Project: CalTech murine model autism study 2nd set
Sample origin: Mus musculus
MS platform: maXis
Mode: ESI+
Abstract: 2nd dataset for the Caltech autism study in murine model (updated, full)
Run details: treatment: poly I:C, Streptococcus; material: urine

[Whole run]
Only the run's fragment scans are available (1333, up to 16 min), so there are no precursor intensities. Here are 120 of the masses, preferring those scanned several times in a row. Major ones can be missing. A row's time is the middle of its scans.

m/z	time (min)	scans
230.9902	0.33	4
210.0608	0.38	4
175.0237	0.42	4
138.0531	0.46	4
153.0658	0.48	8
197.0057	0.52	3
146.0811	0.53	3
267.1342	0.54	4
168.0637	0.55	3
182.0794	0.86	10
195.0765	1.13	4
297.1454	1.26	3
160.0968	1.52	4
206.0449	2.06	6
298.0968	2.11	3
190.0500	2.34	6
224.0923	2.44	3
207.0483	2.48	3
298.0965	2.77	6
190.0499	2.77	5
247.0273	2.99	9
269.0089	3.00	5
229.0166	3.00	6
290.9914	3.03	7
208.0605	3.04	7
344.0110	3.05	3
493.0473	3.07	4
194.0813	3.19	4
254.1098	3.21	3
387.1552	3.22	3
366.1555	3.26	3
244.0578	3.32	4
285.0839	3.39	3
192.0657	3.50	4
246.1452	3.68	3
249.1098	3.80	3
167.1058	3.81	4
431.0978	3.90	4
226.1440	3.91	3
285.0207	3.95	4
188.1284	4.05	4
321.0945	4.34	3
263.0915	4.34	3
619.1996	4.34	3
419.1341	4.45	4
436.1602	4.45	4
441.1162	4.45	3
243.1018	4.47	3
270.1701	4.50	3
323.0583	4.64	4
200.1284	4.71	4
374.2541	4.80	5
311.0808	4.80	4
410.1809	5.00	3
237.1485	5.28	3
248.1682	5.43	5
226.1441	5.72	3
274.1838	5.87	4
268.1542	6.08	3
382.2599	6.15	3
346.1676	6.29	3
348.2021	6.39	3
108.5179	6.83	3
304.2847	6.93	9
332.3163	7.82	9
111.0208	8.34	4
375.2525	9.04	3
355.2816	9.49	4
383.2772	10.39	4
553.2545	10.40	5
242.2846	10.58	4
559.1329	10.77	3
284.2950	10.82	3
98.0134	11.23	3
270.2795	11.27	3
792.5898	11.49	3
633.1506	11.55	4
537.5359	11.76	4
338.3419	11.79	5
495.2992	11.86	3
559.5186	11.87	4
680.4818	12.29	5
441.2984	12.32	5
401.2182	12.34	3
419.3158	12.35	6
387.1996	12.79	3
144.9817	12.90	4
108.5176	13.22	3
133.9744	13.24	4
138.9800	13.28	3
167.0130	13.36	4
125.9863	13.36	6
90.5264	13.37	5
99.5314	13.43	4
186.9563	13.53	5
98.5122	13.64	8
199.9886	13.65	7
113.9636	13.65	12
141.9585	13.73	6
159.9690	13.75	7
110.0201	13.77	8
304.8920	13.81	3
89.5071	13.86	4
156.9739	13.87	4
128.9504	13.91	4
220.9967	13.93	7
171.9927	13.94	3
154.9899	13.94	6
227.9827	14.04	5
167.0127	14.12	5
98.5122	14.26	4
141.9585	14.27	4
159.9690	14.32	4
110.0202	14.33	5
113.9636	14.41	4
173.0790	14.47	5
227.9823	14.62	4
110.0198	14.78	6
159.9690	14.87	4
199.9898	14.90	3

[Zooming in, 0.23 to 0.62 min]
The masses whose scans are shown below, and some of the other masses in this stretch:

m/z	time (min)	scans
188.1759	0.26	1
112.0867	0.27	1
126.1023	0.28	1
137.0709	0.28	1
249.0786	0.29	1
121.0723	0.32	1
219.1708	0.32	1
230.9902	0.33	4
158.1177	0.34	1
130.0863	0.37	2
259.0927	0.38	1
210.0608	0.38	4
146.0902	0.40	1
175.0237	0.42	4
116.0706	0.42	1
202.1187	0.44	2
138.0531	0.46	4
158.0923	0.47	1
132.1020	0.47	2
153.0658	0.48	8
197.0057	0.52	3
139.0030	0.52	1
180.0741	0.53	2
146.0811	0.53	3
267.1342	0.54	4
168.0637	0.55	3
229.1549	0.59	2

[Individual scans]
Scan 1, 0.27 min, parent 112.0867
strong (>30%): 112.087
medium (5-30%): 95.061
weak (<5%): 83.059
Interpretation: Ion C5H10N3+, likely [M+H]+ of C5H9N3; structure open.
Candidates for C5H9N3 [M+H]+, with the chance of each:
Betazole, NCCc1ccn[nH]1 (0.12)
Histamine, NCCc1c[nH]cn1 (0.08)
something else (0.80)
Annotated peaks:
112.087 C5H10N3+ precursor
95.061 C5H7N2+ (loss of NH3)
83.059 C4H7N2+ (loss of CH3N)

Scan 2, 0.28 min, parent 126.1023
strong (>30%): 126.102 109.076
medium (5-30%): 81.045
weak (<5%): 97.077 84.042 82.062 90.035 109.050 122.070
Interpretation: Ion C6H12N3+, likely [M+H]+ of C6H11N3; structure open.
Annotated peaks:
126.102 C6H12N3+ precursor
109.076 C6H9N2+ (loss of NH3)
97.077 C5H9N2+ (loss of CH3N)
81.045 C4H5N2+ (loss of C2H7N)

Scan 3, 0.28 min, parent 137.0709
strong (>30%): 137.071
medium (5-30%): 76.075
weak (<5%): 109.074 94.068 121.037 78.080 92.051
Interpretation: Best ion formula, uncertain: C7H9N2O+. This scan alone may not settle the call.

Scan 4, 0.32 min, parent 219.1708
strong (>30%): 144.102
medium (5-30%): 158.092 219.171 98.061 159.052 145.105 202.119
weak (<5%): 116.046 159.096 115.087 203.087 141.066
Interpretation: Best ion formula, uncertain: C10H23N2O3+.
Annotated peaks:
219.171 C10H23N2O3+ precursor
144.102 C7H14NO2+ (loss of C3H9NO)
98.061 C5H8NO+

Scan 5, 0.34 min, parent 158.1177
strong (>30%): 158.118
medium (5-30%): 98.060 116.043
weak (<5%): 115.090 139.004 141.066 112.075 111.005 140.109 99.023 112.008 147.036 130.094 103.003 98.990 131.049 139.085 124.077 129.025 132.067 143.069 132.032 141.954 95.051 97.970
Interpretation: Ion C8H16NO2+, likely [M+H]+ of C8H15NO2; structure open.
Annotated peaks:
158.118 C8H16NO2+ precursor
98.060 C5H8NO+ (loss of C3H8O)

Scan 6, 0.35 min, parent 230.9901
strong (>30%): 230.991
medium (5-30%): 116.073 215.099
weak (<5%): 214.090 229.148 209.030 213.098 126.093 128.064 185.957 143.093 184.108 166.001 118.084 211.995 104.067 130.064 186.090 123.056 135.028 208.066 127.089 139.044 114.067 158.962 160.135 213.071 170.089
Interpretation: Best ion formula, uncertain: C6H8KO7+. This ion alone may not settle the call.

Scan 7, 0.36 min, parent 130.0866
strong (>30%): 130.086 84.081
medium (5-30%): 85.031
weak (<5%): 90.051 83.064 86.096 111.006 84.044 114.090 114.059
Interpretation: Ion C6H12NO2+, likely [M+H]+ of C6H11NO2; structure open.
Candidates for C6H11NO2 [M+H]+, with the chance of each:
cycloleucine, NC1(C(=O)O)CCCC1 (0.45)
something else (0.55)
Annotated peaks:
130.086 C6H12NO2+ precursor
86.096 C5H12N+ (loss of CO2)
84.081 C5H10N+ (loss of CH2O2)
84.044 C4H6NO+ (loss of C2H6O)

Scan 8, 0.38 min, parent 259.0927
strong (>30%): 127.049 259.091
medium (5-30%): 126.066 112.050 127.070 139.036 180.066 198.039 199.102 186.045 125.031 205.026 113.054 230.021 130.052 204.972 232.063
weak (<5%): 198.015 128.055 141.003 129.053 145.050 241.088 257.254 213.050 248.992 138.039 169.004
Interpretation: Composition C10H15N2O6+; not identified further. This scan alone may not settle the call.

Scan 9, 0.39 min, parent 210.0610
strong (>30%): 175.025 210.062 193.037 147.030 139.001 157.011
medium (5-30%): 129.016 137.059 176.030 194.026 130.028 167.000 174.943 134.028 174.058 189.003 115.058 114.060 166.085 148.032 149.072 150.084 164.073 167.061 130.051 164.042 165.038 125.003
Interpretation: Composition C6H12NO7+; not identified further.

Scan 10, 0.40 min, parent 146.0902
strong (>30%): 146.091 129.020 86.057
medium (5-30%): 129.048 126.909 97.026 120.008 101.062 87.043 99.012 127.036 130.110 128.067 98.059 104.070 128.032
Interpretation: No formula scored well. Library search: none.

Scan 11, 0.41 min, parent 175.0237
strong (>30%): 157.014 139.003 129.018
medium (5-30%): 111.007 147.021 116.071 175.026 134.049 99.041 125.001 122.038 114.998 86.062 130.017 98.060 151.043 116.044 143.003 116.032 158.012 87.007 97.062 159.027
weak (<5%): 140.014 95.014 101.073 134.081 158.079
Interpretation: Ion C6H7O6+, likely [M+H]+ of C6H6O6; structure open.
Annotated peaks:
157.014 C6H5O5+ (loss of H2O)
129.018 C5H5O4+ (loss of CH2O2)
111.007 C5H3O3+ (loss of CH2O2 + H2O)
87.007 C3H3O3+ (loss of C3H4O3)

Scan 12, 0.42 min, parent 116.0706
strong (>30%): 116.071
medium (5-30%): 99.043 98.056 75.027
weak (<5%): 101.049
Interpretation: Composition C5H10NO2+; not identified further.
Annotated peaks:
116.071 C5H10NO2+ precursor
99.043 C5H7O2+ (loss of NH3)

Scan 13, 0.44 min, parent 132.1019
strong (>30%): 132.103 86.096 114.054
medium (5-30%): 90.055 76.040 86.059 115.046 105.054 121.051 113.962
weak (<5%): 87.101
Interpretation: Ion C6H14NO2+, likely [M+H]+ of C6H13NO2; structure open.
Annotated peaks:
132.103 C6H14NO2+ precursor
90.055 C3H8NO2+ (loss of C3H6)
86.096 C5H12N+ (loss of CH2O2)
86.059 C4H8NO+ (loss of C2H6O)
76.040 C2H6NO2+ (loss of C4H8)

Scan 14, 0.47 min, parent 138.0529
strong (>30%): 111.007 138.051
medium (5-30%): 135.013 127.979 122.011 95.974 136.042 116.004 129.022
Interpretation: Composition C5H9NNaO2+; not identified further. This ion alone may not settle the call. Some main peaks are unassigned, so the spectrum may be mixed.

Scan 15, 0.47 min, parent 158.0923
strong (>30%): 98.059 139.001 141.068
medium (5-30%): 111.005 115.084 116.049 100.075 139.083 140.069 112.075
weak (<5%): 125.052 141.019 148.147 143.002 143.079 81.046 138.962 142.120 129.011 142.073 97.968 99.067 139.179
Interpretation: Ion C6H12N3O2+, likely [M+H]+ of C6H11N3O2; structure open.

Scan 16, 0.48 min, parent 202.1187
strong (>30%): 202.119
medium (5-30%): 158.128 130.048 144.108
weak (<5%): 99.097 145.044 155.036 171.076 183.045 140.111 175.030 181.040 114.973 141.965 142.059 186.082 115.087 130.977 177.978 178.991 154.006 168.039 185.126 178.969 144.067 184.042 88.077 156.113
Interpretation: Neutral losses: CH5N to 171.076, CO2 to 158.128, CH2O2 to 156.113. No formula scored well. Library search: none.

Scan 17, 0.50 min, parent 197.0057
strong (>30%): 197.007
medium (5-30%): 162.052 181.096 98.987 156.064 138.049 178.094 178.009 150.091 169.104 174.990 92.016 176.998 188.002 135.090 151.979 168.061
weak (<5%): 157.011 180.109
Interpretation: Composition C6H6NaO6+; not identified further. This ion alone may not settle the call.

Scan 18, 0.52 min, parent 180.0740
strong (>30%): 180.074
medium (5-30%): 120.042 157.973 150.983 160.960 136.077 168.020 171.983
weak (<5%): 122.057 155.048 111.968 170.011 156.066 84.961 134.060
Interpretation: Appears at about the same time as scan 15, and together they fit one molecule, C6H11N3O2, as [M+H]+ there and [M+Na]+ here. So this ion is probably C6H11N3NaO2+.

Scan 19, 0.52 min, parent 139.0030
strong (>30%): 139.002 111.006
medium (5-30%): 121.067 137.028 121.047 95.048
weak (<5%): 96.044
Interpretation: Best ion formula, uncertain: C6H3O4+. This scan alone may not settle the call.

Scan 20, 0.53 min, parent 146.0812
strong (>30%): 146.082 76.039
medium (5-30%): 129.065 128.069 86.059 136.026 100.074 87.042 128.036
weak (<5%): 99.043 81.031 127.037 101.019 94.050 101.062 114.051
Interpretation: Composition C6H12NO3+; not identified further. This scan alone may not settle the call.

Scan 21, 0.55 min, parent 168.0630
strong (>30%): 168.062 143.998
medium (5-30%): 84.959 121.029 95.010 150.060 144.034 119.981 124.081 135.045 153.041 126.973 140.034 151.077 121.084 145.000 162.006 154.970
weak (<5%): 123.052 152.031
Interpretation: Composition C6H11NNaO3+; not identified further. This ion alone may not settle the call.

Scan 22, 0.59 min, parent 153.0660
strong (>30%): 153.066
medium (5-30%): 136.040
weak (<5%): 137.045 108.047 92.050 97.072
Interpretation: Ion C7H9N2O2+, likely [M+H]+ of C7H8N2O2; structure open.
Candidates for C7H8N2O2 [M+H]+, with the chance of each:
N1-Methyl-4-pyridone-3-carboxamide, Cn1ccc(=O)c(C(N)=O)c1 (0.32)
something else (0.68)
Annotated peaks:
153.066 C7H9N2O2+ precursor
136.040 C7H6NO2+ (loss of NH3)
92.050 C6H6N+ (loss of CH3NO2)

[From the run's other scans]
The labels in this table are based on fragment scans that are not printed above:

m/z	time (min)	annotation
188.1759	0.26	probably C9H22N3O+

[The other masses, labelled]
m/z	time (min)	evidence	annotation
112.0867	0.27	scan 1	probably C5H9N3 [M+H]+
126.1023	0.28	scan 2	probably C6H11N3 [M+H]+
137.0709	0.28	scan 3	tentatively C7H9N2O+
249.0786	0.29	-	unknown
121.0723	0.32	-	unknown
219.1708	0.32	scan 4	tentatively C10H23N2O3+
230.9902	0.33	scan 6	tentatively C6H8KO7+
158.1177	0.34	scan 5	probably C8H15NO2 [M+H]+
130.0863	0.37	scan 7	probably C6H11NO2 [M+H]+
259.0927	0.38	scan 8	probably C10H15N2O6+
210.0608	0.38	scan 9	probably C6H12NO7+
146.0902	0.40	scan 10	unknown
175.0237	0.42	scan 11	probably C6H6O6 [M+H]+
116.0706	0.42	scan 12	C5H10NO2+
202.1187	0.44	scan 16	unknown
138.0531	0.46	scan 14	probably C5H9NNaO2+ (the spectrum may be mixed)
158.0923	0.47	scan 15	probably C6H11N3O2 [M+H]+
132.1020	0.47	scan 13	probably C6H13NO2 [M+H]+
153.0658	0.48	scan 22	probably C7H8N2O2 [M+H]+
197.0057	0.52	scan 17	probably C6H6NaO6+
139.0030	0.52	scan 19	tentatively C6H3O4+
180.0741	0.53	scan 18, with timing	probably [M+Na]+ of the molecule that gives 158.0923 (C6H11N3O2)
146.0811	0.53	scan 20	probably C6H12NO3+
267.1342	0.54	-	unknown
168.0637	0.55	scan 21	probably C6H11NNaO3+
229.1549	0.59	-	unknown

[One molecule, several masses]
- At 0.47 min, 2 masses probably come from one molecule, C6H11N3O2: 158.0923 [M+H]+ and 180.0741 [M+Na]+.